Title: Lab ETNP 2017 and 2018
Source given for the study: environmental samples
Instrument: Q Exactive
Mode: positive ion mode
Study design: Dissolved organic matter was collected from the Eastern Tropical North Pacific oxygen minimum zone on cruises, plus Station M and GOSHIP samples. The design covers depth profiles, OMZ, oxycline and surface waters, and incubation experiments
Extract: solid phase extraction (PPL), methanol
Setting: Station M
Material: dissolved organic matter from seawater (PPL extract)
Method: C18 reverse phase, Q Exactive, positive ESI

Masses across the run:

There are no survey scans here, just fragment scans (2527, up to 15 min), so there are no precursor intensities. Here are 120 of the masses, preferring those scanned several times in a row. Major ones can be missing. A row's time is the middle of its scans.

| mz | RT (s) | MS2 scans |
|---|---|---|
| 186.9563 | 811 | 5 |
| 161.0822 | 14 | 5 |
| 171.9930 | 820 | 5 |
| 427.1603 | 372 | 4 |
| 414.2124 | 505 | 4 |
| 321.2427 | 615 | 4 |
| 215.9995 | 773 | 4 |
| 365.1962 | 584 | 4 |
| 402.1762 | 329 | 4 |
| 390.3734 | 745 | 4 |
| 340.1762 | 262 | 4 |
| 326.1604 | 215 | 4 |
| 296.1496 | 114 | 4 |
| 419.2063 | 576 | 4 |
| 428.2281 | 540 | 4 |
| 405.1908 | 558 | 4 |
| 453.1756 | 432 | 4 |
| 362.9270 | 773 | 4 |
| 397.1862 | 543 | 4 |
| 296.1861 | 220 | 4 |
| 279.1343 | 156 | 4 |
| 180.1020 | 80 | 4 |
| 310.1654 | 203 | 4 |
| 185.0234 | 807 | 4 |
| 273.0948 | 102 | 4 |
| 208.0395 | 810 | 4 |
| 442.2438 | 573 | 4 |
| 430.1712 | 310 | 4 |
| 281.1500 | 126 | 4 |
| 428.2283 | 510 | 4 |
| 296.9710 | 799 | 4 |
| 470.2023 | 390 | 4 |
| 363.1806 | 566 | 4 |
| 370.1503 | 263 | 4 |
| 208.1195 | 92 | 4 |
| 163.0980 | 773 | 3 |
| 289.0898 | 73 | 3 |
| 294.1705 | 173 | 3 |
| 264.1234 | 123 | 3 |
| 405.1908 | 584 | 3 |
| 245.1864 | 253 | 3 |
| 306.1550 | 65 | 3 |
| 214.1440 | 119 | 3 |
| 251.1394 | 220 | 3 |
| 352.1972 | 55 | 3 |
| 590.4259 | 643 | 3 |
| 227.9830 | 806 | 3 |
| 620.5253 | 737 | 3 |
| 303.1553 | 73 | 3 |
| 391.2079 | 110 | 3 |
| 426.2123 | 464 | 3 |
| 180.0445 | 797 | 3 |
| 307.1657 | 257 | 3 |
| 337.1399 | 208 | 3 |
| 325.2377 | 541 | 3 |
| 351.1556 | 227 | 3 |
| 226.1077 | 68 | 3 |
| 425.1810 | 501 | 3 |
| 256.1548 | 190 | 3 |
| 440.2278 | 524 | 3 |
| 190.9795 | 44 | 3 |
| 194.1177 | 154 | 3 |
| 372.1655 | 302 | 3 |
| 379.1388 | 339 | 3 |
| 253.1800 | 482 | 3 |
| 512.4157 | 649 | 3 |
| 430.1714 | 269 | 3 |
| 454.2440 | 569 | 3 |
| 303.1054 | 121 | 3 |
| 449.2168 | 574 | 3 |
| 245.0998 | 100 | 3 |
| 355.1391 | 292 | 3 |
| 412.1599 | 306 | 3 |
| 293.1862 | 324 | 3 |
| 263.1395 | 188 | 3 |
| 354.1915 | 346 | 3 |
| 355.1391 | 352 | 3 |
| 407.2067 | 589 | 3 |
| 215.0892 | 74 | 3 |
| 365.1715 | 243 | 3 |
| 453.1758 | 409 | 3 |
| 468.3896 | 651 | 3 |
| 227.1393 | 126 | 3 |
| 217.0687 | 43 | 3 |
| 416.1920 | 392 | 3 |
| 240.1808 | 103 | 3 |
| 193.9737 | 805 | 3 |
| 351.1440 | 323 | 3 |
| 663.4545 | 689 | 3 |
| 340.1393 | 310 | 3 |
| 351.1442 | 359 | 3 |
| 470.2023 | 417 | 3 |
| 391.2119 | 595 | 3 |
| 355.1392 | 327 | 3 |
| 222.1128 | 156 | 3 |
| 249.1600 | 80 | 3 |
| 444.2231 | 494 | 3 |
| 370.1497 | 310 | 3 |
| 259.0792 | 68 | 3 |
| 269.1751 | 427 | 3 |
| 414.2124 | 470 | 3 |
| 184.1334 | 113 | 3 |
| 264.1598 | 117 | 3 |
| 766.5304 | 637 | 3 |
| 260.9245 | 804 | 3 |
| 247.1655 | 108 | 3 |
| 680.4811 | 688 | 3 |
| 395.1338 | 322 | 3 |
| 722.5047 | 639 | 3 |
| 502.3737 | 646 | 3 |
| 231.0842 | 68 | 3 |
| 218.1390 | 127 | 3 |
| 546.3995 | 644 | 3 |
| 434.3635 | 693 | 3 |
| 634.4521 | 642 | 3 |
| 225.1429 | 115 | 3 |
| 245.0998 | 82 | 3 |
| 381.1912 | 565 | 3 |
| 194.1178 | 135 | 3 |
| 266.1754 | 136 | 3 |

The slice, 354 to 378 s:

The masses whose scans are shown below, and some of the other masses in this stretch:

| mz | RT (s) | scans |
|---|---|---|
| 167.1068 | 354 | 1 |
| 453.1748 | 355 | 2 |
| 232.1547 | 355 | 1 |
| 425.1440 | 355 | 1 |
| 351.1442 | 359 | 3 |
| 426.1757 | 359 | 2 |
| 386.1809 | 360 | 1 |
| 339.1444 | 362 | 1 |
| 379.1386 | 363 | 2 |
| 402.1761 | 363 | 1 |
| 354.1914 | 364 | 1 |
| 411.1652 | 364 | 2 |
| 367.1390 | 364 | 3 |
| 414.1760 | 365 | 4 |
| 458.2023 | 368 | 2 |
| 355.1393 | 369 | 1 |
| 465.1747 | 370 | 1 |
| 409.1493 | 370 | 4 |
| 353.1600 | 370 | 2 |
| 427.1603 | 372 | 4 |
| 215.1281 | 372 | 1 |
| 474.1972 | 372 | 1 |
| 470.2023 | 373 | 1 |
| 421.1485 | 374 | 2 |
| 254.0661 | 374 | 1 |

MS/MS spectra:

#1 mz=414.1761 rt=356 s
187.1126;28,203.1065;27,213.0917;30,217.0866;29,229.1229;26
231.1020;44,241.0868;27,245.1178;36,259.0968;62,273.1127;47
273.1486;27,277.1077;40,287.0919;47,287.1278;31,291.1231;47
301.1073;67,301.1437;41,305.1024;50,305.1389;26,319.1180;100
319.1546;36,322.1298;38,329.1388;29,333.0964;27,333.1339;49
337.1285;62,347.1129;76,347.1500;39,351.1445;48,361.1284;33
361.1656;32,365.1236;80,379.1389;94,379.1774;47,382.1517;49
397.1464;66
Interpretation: Composition C19H28NO9+; not identified further.
Annotated peaks:
m/z 379.1389 C19H23O8+ loss of H2O + NH3
m/z 365.1236 C18H21O8+
m/z 361.1284 C19H21O7+ loss of 2 H2O + NH3
m/z 351.1445 C18H23O7+ loss of CH5NO2
m/z 347.1129 C18H19O7+
m/z 337.1285 C17H21O7+ loss of C2H7NO2
m/z 333.1339 C18H21O6+
m/z 333.0964 C17H17O7+
m/z 322.1298 C16H20NO6+ loss of C3H8O3
m/z 319.1546 C18H23O5+ loss of CH5NO4
m/z 319.1180 C17H19O6+
m/z 305.1389 C17H21O5+ loss of C2H7NO4
m/z 305.1024 C16H17O6+
m/z 301.1437 C18H21O4+
m/z 301.1073 C17H17O5+
m/z 291.1231 C16H19O5+ loss of C3H9NO4
m/z 287.1278 C17H19O4+
m/z 287.0919 C16H15O5+
m/z 277.1077 C15H17O5+ loss of C4H11NO4
m/z 273.1486 C17H21O3+ loss of C2H7NO6
m/z 273.1127 C16H17O4+
m/z 245.1178 C15H17O3+ loss of C4H11NO6
m/z 231.1020 C14H15O3+ loss of C5H13NO6
m/z 229.1229 C15H17O2+ loss of C4H11NO7
m/z 217.0866 C13H13O3+ loss of C6H15NO6
m/z 213.0917 C14H13O2+
m/z 203.1065 C13H15O2+
m/z 187.1126 C13H15O+

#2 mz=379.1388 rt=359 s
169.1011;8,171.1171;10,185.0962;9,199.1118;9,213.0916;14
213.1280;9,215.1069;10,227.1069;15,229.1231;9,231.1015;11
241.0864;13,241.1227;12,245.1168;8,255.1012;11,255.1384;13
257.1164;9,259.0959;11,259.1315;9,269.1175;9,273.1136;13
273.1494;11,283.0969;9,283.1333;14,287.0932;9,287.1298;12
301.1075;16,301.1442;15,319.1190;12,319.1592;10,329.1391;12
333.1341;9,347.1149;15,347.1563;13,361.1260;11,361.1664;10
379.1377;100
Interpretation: Composition C19H23O8+; not identified further.
Annotated peaks:
m/z 379.1377 C19H23O8+ (precursor)
m/z 333.1341 C18H21O6+ loss of CH2O2
m/z 319.1190 C17H19O6+ loss of C2H4O2
m/z 301.1442 C18H21O4+ loss of CH2O4
m/z 301.1075 C17H17O5+ loss of C2H6O3
m/z 283.1333 C18H19O3+ loss of CH4O5
m/z 283.0969 C17H15O4+
m/z 273.1494 C17H21O3+ loss of C2H2O5
m/z 269.1175 C17H17O3+ loss of C2H6O5
m/z 259.0959 C15H15O4+ loss of C4H8O4
m/z 255.1384 C17H19O2+ loss of C2H4O6
m/z 255.1012 C16H15O3+ loss of C3H8O5
m/z 245.1168 C15H17O3+ loss of C4H6O5
m/z 241.1227 C16H17O2+ loss of C3H6O6
m/z 241.0864 C15H13O3+ loss of C4H10O5
m/z 231.1015 C14H15O3+ loss of C5H8O5
m/z 229.1231 C15H17O2+ loss of C4H6O6
m/z 227.1069 C15H15O2+ loss of C4H8O6
m/z 215.1069 C14H15O2+ loss of C5H8O6
m/z 213.1280 C15H17O+ loss of C4H6O7
m/z 213.0916 C14H13O2+ loss of C5H10O6
m/z 199.1118 C14H15O+ loss of C5H8O7
m/z 185.0962 C13H13O+ loss of C6H10O7
m/z 171.1171 C13H15+
m/z 169.1011 C13H13+

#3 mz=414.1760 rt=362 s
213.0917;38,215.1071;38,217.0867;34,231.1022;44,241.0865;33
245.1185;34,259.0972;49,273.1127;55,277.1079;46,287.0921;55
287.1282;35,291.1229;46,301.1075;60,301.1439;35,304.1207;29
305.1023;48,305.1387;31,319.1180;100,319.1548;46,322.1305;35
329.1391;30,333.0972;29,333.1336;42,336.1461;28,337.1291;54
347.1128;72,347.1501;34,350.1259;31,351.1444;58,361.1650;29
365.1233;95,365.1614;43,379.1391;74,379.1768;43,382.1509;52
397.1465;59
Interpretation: Composition C19H28NO9+; not identified further.
Annotated peaks:
m/z 382.1509 C18H24NO8+ loss of CH4O
m/z 379.1391 C19H23O8+ loss of H2O + NH3
m/z 365.1233 C18H21O8+
m/z 351.1444 C18H23O7+ loss of CH5NO2
m/z 347.1128 C18H19O7+
m/z 337.1291 C17H21O7+ loss of C2H7NO2
m/z 333.1336 C18H21O6+
m/z 333.0972 C17H17O7+
m/z 319.1548 C18H23O5+ loss of CH5NO4
m/z 319.1180 C17H19O6+
m/z 305.1387 C17H21O5+ loss of C2H7NO4
m/z 305.1023 C16H17O6+
m/z 301.1439 C18H21O4+
m/z 301.1075 C17H17O5+
m/z 291.1229 C16H19O5+ loss of C3H9NO4
m/z 287.1282 C17H19O4+
m/z 287.0921 C16H15O5+
m/z 277.1079 C15H17O5+ loss of C4H11NO4
m/z 273.1127 C16H17O4+
m/z 245.1185 C15H17O3+ loss of C4H11NO6
m/z 231.1022 C14H15O3+ loss of C5H13NO6
m/z 217.0867 C13H13O3+ loss of C6H15NO6
m/z 215.1071 C14H15O2+ loss of C5H13NO7
m/z 213.0917 C14H13O2+

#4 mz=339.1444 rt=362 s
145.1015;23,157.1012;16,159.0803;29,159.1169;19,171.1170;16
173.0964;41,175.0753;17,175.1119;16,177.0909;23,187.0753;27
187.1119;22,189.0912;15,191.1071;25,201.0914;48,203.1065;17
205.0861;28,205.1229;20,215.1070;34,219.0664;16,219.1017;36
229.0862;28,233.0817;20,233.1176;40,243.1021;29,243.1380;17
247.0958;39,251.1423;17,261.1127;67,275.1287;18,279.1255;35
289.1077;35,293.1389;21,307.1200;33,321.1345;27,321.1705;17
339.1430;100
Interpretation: Composition C17H23O7+; not identified further.
Annotated peaks:
m/z 339.1430 C17H23O7+ (precursor)
m/z 321.1345 C17H21O6+ loss of H2O
m/z 293.1389 C16H21O5+ loss of CH2O2
m/z 289.1077 C16H17O5+
m/z 275.1287 C16H19O4+ loss of CH2O2 + H2O
m/z 261.1127 C15H17O4+ loss of C2H6O3
m/z 247.0958 C14H15O4+ loss of C3H8O3
m/z 243.1380 C16H19O2+ loss of CH4O5
m/z 243.1021 C15H15O3+
m/z 233.1176 C14H17O3+ loss of C3H6O4
m/z 233.0817 C13H13O4+ loss of C4H10O3
m/z 229.0862 C14H13O3+
m/z 219.1017 C13H15O3+ loss of C4H8O4
m/z 219.0664 C12H11O4+ loss of C5H12O3
m/z 215.1070 C14H15O2+ loss of C3H8O5
m/z 205.1229 C13H17O2+ loss of C4H6O5
m/z 205.0861 C12H13O3+ loss of C5H10O4
m/z 203.1065 C13H15O2+ loss of C4H8O5
m/z 201.0914 C13H13O2+ loss of C4H10O5
m/z 191.1071 C12H15O2+ loss of C5H8O5
m/z 189.0912 C12H13O2+ loss of C5H10O5
m/z 187.1119 C13H15O+ loss of C4H8O6
m/z 187.0753 C12H11O2+ loss of C5H12O5
m/z 177.0909 C11H13O2+ loss of C6H10O5
m/z 175.1119 C12H15O+ loss of C5H8O6
m/z 175.0753 C11H11O2+ loss of C6H12O5
m/z 173.0964 C12H13O+ loss of C5H10O6
m/z 171.1170 C13H15+ loss of C4H8O7
m/z 159.1169 C12H15+ loss of C5H8O7
m/z 159.0803 C11H11O+ loss of C6H12O6
m/z 157.1012 C12H13+ loss of C5H10O7
m/z 145.1015 C11H13+ loss of C6H10O7

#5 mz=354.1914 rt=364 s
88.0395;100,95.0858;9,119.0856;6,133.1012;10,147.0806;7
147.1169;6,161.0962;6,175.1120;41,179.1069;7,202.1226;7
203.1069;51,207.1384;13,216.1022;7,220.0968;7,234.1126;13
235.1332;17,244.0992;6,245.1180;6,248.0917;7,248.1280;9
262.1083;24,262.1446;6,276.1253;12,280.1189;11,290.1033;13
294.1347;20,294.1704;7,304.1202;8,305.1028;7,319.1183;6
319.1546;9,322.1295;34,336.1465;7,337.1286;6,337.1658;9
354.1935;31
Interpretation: Ion C18H28NO6+, likely [M+H]+ of C18H27NO6; structure open. Likely class: Carboxylic acids and derivatives.
Annotated peaks:
m/z 354.1935 C18H28NO6+ (precursor)
m/z 337.1658 C18H25O6+ loss of NH3
m/z 319.1546 C18H23O5+ loss of H2O + NH3
m/z 294.1704 C16H24NO4+ loss of C2H4O2
m/z 294.1347 C15H20NO5+ loss of C3H8O
m/z 280.1189 C14H18NO5+ loss of C4H10O
m/z 262.1446 C15H20NO3+ loss of C3H8O3
m/z 248.1280 C14H18NO3+ loss of C4H10O3
m/z 245.1180 C15H17O3+
m/z 235.1332 C14H19O3+ loss of C4H9NO3
m/z 234.1126 C13H16NO3+ loss of C5H12O3
m/z 220.0968 C12H14NO3+ loss of C6H14O3
m/z 207.1384 C13H19O2+ loss of C5H9NO4
m/z 203.1069 C13H15O2+ loss of C5H13NO4
m/z 202.1226 C13H16NO+ loss of C5H12O5
m/z 179.1069 C11H15O2+ loss of C7H13NO4
m/z 175.1120 C12H15O+ loss of C6H13NO5
m/z 161.0962 C11H13O+ loss of C7H15NO5
m/z 147.1169 C11H15+
m/z 147.0806 C10H11O+
m/z 133.1012 C10H13+
m/z 119.0856 C9H11+
m/z 95.0858 C7H11+
m/z 88.0395 C3H6NO2+

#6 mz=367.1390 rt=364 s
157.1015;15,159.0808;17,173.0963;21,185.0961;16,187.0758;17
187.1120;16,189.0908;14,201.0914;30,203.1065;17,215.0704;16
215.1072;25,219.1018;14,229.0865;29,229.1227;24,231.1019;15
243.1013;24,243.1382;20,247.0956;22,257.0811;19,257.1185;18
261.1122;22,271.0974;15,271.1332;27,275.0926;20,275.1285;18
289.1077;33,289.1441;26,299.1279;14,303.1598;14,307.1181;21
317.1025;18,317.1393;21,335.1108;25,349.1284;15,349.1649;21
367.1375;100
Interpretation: Composition C18H23O8+; not identified further.
Annotated peaks:
m/z 367.1375 C18H23O8+ (precursor)
m/z 349.1284 C18H21O7+ loss of H2O
m/z 317.1025 C17H17O6+
m/z 307.1181 C16H19O6+ loss of C2H4O2
m/z 289.1441 C17H21O4+ loss of CH2O4
m/z 289.1077 C16H17O5+ loss of C2H6O3
m/z 275.1285 C16H19O4+ loss of C2H4O4
m/z 275.0926 C15H15O5+ loss of C3H8O3
m/z 271.1332 C17H19O3+ loss of CH4O5
m/z 271.0974 C16H15O4+
m/z 261.1122 C15H17O4+ loss of C3H6O4
m/z 257.1185 C16H17O3+ loss of C2H6O5
m/z 257.0811 C15H13O4+
m/z 243.1382 C16H19O2+ loss of C2H4O6
m/z 243.1013 C15H15O3+ loss of C3H8O5
m/z 231.1019 C14H15O3+ loss of C4H8O5
m/z 229.1227 C15H17O2+ loss of C3H6O6
m/z 229.0865 C14H13O3+ loss of C4H10O5
m/z 219.1018 C13H15O3+ loss of C5H8O5
m/z 215.1072 C14H15O2+ loss of C4H8O6
m/z 215.0704 C13H11O3+ loss of C5H12O5
m/z 203.1065 C13H15O2+ loss of C5H8O6
m/z 201.0914 C13H13O2+ loss of C5H10O6
m/z 189.0908 C12H13O2+ loss of C6H10O6
m/z 187.1120 C13H15O+ loss of C5H8O7
m/z 187.0758 C12H11O2+ loss of C6H12O6
m/z 185.0961 C13H13O+ loss of C5H10O7
m/z 173.0963 C12H13O+ loss of C6H10O7
m/z 159.0808 C11H11O+
m/z 157.1015 C12H13+

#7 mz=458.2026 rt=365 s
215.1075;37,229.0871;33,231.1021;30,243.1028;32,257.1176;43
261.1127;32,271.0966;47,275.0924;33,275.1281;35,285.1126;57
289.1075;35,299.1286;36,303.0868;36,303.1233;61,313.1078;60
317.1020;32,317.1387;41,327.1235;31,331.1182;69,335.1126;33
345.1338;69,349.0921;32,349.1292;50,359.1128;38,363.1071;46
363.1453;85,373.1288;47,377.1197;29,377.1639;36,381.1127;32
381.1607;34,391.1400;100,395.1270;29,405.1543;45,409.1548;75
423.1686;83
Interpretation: Ion C21H32NO10+, likely [M+NH4]+ of C21H28O10; structure open.
Annotated peaks:
m/z 405.1543 C21H25O8+ loss of 2 H2O + NH3
m/z 391.1400 C20H23O8+
m/z 373.1288 C20H21O7+
m/z 363.1453 C19H23O7+
m/z 363.1071 C18H19O8+
m/z 359.1128 C19H19O7+
m/z 349.1292 C18H21O7+
m/z 345.1338 C19H21O6+
m/z 331.1182 C18H19O6+
m/z 327.1235 C19H19O5+
m/z 317.1387 C18H21O5+
m/z 313.1078 C18H17O5+
m/z 299.1286 C18H19O4+
m/z 275.1281 C16H19O4+ loss of C5H13NO6
m/z 261.1127 C15H17O4+ loss of C6H15NO6
m/z 243.1028 C15H15O3+
m/z 231.1021 C14H15O3+
m/z 229.0871 C14H13O3+
m/z 215.1075 C14H15O2+

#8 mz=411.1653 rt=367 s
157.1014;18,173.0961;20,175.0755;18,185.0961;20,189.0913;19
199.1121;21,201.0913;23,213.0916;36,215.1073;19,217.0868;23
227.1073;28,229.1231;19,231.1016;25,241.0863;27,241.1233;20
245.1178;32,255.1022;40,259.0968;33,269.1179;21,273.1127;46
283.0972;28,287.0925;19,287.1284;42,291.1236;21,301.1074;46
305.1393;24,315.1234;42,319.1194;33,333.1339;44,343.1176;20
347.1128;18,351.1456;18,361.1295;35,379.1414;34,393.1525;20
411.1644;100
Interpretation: Composition C20H27O9+; not identified further.
Annotated peaks:
m/z 411.1644 C20H27O9+ (precursor)
m/z 361.1295 C19H21O7+
m/z 347.1128 C18H19O7+
m/z 343.1176 C19H19O6+
m/z 333.1339 C18H21O6+ loss of C2H6O3
m/z 315.1234 C18H19O5+
m/z 305.1393 C17H21O5+ loss of C3H6O4
m/z 301.1074 C17H17O5+
m/z 291.1236 C16H19O5+ loss of C4H8O4
m/z 287.1284 C17H19O4+ loss of C3H8O5
m/z 283.0972 C17H15O4+
m/z 273.1127 C16H17O4+ loss of C4H10O5
m/z 269.1179 C17H17O3+
m/z 259.0968 C15H15O4+ loss of C5H12O5
m/z 245.1178 C15H17O3+ loss of C5H10O6
m/z 241.1233 C16H17O2+ loss of C4H10O7
m/z 231.1016 C14H15O3+ loss of C6H12O6
m/z 229.1231 C15H17O2+ loss of C5H10O7
m/z 227.1073 C15H15O2+ loss of C5H12O7
m/z 217.0868 C13H13O3+ loss of C7H14O6
m/z 215.1073 C14H15O2+ loss of C6H12O7
m/z 213.0916 C14H13O2+ loss of C6H14O7
m/z 201.0913 C13H13O2+
m/z 199.1121 C14H15O+
m/z 189.0913 C12H13O2+
m/z 185.0961 C13H13O+
m/z 175.0755 C11H11O2+
m/z 173.0961 C12H13O+
m/z 157.1014 C12H13+

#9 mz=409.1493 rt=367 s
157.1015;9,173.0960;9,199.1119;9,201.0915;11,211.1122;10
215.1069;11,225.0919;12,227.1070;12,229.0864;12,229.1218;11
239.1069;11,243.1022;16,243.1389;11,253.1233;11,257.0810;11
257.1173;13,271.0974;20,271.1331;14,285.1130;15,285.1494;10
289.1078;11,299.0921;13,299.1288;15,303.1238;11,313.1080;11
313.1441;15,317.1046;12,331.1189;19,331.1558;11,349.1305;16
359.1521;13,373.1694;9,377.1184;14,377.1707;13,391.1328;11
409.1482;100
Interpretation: Ion C20H25O9+, likely [M+H]+ of C20H24O9; structure open.
Annotated peaks:
m/z 409.1482 C20H25O9+ (precursor)
m/z 331.1189 C18H19O6+ loss of C2H6O3
m/z 313.1441 C19H21O4+ loss of CH4O5
m/z 313.1080 C18H17O5+
m/z 303.1238 C17H19O5+ loss of C3H6O4
m/z 299.1288 C18H19O4+ loss of C2H6O5
m/z 299.0921 C17H15O5+
m/z 289.1078 C16H17O5+ loss of C4H8O4
m/z 285.1494 C18H21O3+ loss of C2H4O6
m/z 285.1130 C17H17O4+ loss of C3H8O5
m/z 271.1331 C17H19O3+ loss of C3H6O6
m/z 271.0974 C16H15O4+ loss of C4H10O5
m/z 257.1173 C16H17O3+ loss of C4H8O6
m/z 257.0810 C15H13O4+ loss of C5H12O5
m/z 253.1233 C17H17O2+ loss of C3H8O7
m/z 243.1389 C16H19O2+ loss of C4H6O7
m/z 243.1022 C15H15O3+ loss of C5H10O6
m/z 239.1069 C16H15O2+ loss of C4H10O7
m/z 229.1218 C15H17O2+ loss of C5H8O7
m/z 229.0864 C14H13O3+ loss of C6H12O6
m/z 227.1070 C15H15O2+ loss of C5H10O7
m/z 225.0919 C15H13O2+ loss of C5H12O7
m/z 215.1069 C14H15O2+ loss of C6H10O7
m/z 211.1122 C15H15O+ loss of C5H10O8
m/z 201.0915 C13H13O2+
m/z 199.1119 C14H15O+
m/z 173.0960 C12H13O+
m/z 157.1015 C12H13+

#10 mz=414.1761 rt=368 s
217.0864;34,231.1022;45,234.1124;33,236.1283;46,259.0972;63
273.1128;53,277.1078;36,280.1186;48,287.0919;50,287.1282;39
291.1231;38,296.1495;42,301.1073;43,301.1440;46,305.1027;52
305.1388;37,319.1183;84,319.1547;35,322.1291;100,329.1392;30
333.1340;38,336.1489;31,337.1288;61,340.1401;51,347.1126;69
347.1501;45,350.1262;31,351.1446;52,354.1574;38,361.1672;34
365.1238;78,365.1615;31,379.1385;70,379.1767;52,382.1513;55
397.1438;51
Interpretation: Composition C19H28NO9+; not identified further.
Annotated peaks:
m/z 379.1385 C19H23O8+ loss of H2O + NH3
m/z 365.1238 C18H21O8+
m/z 351.1446 C18H23O7+ loss of CH5NO2
m/z 347.1126 C18H19O7+
m/z 340.1401 C16H22NO7+ loss of C3H6O2
m/z 337.1288 C17H21O7+ loss of C2H7NO2
m/z 333.1340 C18H21O6+
m/z 322.1291 C16H20NO6+ loss of C3H8O3
m/z 319.1547 C18H23O5+ loss of CH5NO4
m/z 319.1183 C17H19O6+
m/z 305.1388 C17H21O5+ loss of C2H7NO4
m/z 305.1027 C16H17O6+
m/z 301.1440 C18H21O4+
m/z 301.1073 C17H17O5+
m/z 296.1495 C15H22NO5+ loss of C4H6O4
m/z 291.1231 C16H19O5+ loss of C3H9NO4
m/z 287.1282 C17H19O4+
m/z 287.0919 C16H15O5+
m/z 280.1186 C14H18NO5+ loss of C5H10O4
m/z 277.1078 C15H17O5+ loss of C4H11NO4
m/z 273.1128 C16H17O4+
m/z 236.1283 C13H18NO3+ loss of C6H10O6
m/z 234.1124 C13H16NO3+ loss of C6H12O6
m/z 231.1022 C14H15O3+ loss of C5H13NO6
m/z 217.0864 C13H13O3+ loss of C6H15NO6

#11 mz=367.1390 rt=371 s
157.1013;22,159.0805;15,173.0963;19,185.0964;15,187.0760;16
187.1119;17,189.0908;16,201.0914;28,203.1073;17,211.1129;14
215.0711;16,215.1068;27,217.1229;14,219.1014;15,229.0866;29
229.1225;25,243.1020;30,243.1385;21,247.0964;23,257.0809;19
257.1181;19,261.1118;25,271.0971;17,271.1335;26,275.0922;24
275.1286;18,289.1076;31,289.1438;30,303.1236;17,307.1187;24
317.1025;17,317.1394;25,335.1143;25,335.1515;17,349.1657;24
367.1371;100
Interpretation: Composition C18H23O8+; not identified further.
Annotated peaks:
m/z 367.1371 C18H23O8+ (precursor)
m/z 317.1025 C17H17O6+
m/z 307.1187 C16H19O6+ loss of C2H4O2
m/z 303.1236 C17H19O5+ loss of CH2O2 + H2O
m/z 289.1438 C17H21O4+ loss of CH2O4
m/z 289.1076 C16H17O5+ loss of C2H6O3
m/z 275.1286 C16H19O4+ loss of C2H4O4
m/z 275.0922 C15H15O5+ loss of C3H8O3
m/z 271.1335 C17H19O3+ loss of CH4O5
m/z 271.0971 C16H15O4+
m/z 261.1118 C15H17O4+ loss of C3H6O4
m/z 257.1181 C16H17O3+ loss of C2H6O5
m/z 257.0809 C15H13O4+
m/z 247.0964 C14H15O4+ loss of C4H8O4
m/z 243.1385 C16H19O2+ loss of C2H4O6
m/z 243.1020 C15H15O3+ loss of C3H8O5
m/z 229.1225 C15H17O2+ loss of C3H6O6
m/z 229.0866 C14H13O3+ loss of C4H10O5
m/z 219.1014 C13H15O3+ loss of C5H8O5
m/z 217.1229 C14H17O2+ loss of C4H6O6
m/z 215.1068 C14H15O2+ loss of C4H8O6
m/z 215.0711 C13H11O3+ loss of C5H12O5
m/z 211.1129 C15H15O+ loss of C3H8O7
m/z 203.1073 C13H15O2+ loss of C5H8O6
m/z 201.0914 C13H13O2+ loss of C5H10O6
m/z 189.0908 C12H13O2+ loss of C6H10O6
m/z 187.1119 C13H15O+ loss of C5H8O7
m/z 187.0760 C12H11O2+ loss of C6H12O6
m/z 185.0964 C13H13O+ loss of C5H10O7
m/z 173.0963 C12H13O+ loss of C6H10O7
m/z 159.0805 C11H11O+
m/z 157.1013 C12H13+

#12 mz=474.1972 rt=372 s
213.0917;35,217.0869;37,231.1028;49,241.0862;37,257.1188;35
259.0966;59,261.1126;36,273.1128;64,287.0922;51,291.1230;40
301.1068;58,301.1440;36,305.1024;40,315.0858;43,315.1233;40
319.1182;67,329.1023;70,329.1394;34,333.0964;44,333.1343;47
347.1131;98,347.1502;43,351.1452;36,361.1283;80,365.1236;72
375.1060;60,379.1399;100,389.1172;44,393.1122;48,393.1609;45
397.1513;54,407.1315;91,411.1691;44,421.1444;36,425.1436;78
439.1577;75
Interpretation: Ion C21H32NO11+, likely [M+NH4]+ of C21H28O11; structure open.
Annotated peaks:
m/z 425.1436 C20H25O10+
m/z 379.1399 C19H23O8+
m/z 365.1236 C18H21O8+
m/z 361.1283 C19H21O7+
m/z 351.1452 C18H23O7+ loss of C3H9NO4
m/z 347.1502 C19H23O6+
m/z 347.1131 C18H19O7+
m/z 333.1343 C18H21O6+
m/z 329.1394 C19H21O5+
m/z 329.1023 C18H17O6+
m/z 315.1233 C18H19O5+
m/z 301.1440 C18H21O4+
m/z 291.1230 C16H19O5+ loss of C5H13NO6
m/z 261.1126 C15H17O4+
m/z 259.0966 C15H15O4+
m/z 241.0862 C15H13O3+
m/z 231.1028 C14H15O3+
m/z 217.0869 C13H13O3+
m/z 213.0917 C14H13O2+

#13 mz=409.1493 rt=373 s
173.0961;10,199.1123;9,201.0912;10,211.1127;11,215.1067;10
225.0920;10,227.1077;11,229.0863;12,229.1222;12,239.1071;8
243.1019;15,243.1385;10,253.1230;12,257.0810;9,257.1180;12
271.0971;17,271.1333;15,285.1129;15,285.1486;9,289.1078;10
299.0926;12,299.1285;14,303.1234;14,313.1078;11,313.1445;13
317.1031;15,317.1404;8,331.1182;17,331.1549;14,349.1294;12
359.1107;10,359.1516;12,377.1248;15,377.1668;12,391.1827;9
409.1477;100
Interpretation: Composition C20H25O9+; not identified further.
Annotated peaks:
m/z 409.1477 C20H25O9+ (precursor)
m/z 377.1248 C19H21O8+ loss of CH4O
m/z 349.1294 C18H21O7+ loss of C2H4O2
m/z 331.1549 C19H23O5+ loss of CH2O4
m/z 331.1182 C18H19O6+ loss of C2H6O3
m/z 317.1031 C17H17O6+ loss of C3H8O3
m/z 313.1445 C19H21O4+ loss of CH4O5
m/z 313.1078 C18H17O5+
m/z 303.1234 C17H19O5+ loss of C3H6O4
m/z 299.1285 C18H19O4+ loss of C2H6O5
m/z 299.0926 C17H15O5+
m/z 289.1078 C16H17O5+ loss of C4H8O4
m/z 285.1486 C18H21O3+ loss of C2H4O6
m/z 285.1129 C17H17O4+ loss of C3H8O5
m/z 271.1333 C17H19O3+ loss of C3H6O6
m/z 271.0971 C16H15O4+ loss of C4H10O5
m/z 257.1180 C16H17O3+ loss of C4H8O6
m/z 257.0810 C15H13O4+ loss of C5H12O5
m/z 253.1230 C17H17O2+ loss of C3H8O7
m/z 243.1385 C16H19O2+ loss of C4H6O7
m/z 243.1019 C15H15O3+ loss of C5H10O6
m/z 239.1071 C16H15O2+ loss of C4H10O7
m/z 229.1222 C15H17O2+ loss of C5H8O7
m/z 229.0863 C14H13O3+ loss of C6H12O6
m/z 227.1077 C15H15O2+ loss of C5H10O7
m/z 225.0920 C15H13O2+ loss of C5H12O7
m/z 215.1067 C14H15O2+ loss of C6H10O7
m/z 211.1127 C15H15O+ loss of C5H10O8
m/z 201.0912 C13H13O2+
m/z 199.1123 C14H15O+
m/z 173.0961 C12H13O+

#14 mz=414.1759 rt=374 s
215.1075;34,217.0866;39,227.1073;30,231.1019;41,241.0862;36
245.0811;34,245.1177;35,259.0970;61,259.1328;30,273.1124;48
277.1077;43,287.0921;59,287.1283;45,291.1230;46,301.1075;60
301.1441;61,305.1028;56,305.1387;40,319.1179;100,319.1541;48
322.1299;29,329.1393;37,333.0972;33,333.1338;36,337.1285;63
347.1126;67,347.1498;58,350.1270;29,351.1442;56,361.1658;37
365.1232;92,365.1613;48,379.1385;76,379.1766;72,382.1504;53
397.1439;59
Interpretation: Composition C19H28NO9+; not identified further.
Annotated peaks:
m/z 382.1504 C18H24NO8+ loss of CH4O
m/z 379.1385 C19H23O8+ loss of H2O + NH3
m/z 365.1232 C18H21O8+
m/z 351.1442 C18H23O7+ loss of CH5NO2
m/z 347.1126 C18H19O7+
m/z 337.1285 C17H21O7+ loss of C2H7NO2
m/z 333.1338 C18H21O6+
m/z 333.0972 C17H17O7+
m/z 322.1299 C16H20NO6+ loss of C3H8O3
m/z 319.1541 C18H23O5+ loss of CH5NO4
m/z 319.1179 C17H19O6+
m/z 305.1387 C17H21O5+ loss of C2H7NO4
m/z 305.1028 C16H17O6+
m/z 301.1441 C18H21O4+
m/z 301.1075 C17H17O5+
m/z 291.1230 C16H19O5+ loss of C3H9NO4
m/z 287.1283 C17H19O4+
m/z 287.0921 C16H15O5+
m/z 277.1077 C15H17O5+ loss of C4H11NO4
m/z 273.1124 C16H17O4+
m/z 259.1328 C16H19O3+ loss of C3H9NO6
m/z 245.1177 C15H17O3+ loss of C4H11NO6
m/z 231.1019 C14H15O3+ loss of C5H13NO6
m/z 227.1073 C15H15O2+
m/z 217.0866 C13H13O3+ loss of C6H15NO6
m/z 215.1075 C14H15O2+ loss of C5H13NO7

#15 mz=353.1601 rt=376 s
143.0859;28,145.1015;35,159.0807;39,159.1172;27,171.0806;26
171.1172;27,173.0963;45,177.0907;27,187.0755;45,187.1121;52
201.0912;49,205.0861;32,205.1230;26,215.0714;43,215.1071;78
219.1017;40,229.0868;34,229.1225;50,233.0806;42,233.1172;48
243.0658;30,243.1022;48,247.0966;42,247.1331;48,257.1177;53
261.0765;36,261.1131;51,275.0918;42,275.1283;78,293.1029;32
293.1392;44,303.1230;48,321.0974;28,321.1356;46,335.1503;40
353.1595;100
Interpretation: Ion C18H25O7+, likely [M+H]+ of C18H24O7; structure open.
Annotated peaks:
m/z 353.1595 C18H25O7+ (precursor)
m/z 335.1503 C18H23O6+ loss of H2O
m/z 303.1230 C17H19O5+
m/z 293.1392 C16H21O5+ loss of C2H4O2
m/z 293.1029 C15H17O6+ loss of C3H8O
m/z 275.1283 C16H19O4+ loss of C2H6O3
m/z 275.0918 C15H15O5+
m/z 261.1131 C15H17O4+ loss of C3H8O3
m/z 257.1177 C16H17O3+
m/z 247.1331 C15H19O3+ loss of C3H6O4
m/z 247.0966 C14H15O4+ loss of C4H10O3
m/z 243.1022 C15H15O3+
m/z 233.1172 C14H17O3+ loss of C4H8O4
m/z 233.0806 C13H13O4+ loss of C5H12O3
m/z 229.1225 C15H17O2+ loss of C3H8O5
m/z 219.1017 C13H15O3+ loss of C5H10O4
m/z 215.1071 C14H15O2+ loss of C4H10O5
m/z 205.1230 C13H17O2+ loss of C5H8O5
m/z 205.0861 C12H13O3+ loss of C6H12O4
m/z 201.0912 C13H13O2+ loss of C5H12O5
m/z 187.1121 C13H15O+ loss of C5H10O6
m/z 187.0755 C12H11O2+ loss of C6H14O5
m/z 177.0907 C11H13O2+ loss of C7H12O5
m/z 173.0963 C12H13O+ loss of C6H12O6
m/z 171.1172 C13H15+ loss of C5H10O7
m/z 171.0806 C12H11O+ loss of C6H14O6
m/z 159.1172 C12H15+ loss of C6H10O7
m/z 159.0807 C11H11O+ loss of C7H14O6
m/z 145.1015 C11H13+
m/z 143.0859 C11H11+

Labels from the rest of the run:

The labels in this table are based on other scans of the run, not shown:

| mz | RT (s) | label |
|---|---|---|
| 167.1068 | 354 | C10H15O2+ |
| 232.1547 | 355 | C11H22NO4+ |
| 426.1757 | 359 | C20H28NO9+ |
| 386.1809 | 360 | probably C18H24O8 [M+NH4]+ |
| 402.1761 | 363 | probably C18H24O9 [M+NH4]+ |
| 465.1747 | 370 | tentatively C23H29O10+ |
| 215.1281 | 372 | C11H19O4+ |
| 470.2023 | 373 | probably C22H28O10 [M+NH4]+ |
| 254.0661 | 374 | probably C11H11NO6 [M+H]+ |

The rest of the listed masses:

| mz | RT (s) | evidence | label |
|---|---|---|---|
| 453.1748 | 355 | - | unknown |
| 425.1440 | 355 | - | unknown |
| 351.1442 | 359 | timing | probably [M+H-H2O]+ of the molecule that gives 386.1809 (C18H24O8) |
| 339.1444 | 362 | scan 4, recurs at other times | C17H23O7+ (perhaps background, or a peak's tail) |
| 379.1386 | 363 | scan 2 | C19H23O8+ |
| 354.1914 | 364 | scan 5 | probably C18H27NO6 [M+H]+ |
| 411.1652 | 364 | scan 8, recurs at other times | C20H27O9+ (perhaps background, or a peak's tail) |
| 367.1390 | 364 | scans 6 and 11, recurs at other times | C18H23O8+ (perhaps background, or a peak's tail) |
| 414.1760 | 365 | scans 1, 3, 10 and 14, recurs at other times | C19H28NO9+ (perhaps background, or a peak's tail) |
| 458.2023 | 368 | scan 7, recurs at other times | probably C21H28O10 [M+NH4]+ (perhaps background, or a peak's tail) |
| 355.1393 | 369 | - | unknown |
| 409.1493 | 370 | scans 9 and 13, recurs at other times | probably C20H24O9 [M+H]+ (perhaps background, or a peak's tail) |
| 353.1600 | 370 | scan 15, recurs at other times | probably C18H24O7 [M+H]+ (perhaps background, or a peak's tail) |
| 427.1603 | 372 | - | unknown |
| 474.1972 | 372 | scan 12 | probably C21H28O11 [M+NH4]+ |
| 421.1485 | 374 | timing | probably [M+H-2H2O]+ of the molecule that gives 474.1972 (C21H28O11) |

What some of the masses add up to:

- At 360 s, 2 masses probably come from one molecule, C18H24O8: 386.1809 [M+NH4]+ and 351.1442 [M+H-H2O]+.
- At 372 s, 2 masses probably come from one molecule, C21H28O11: 474.1972 [M+NH4]+ and 421.1485 [M+H-2H2O]+.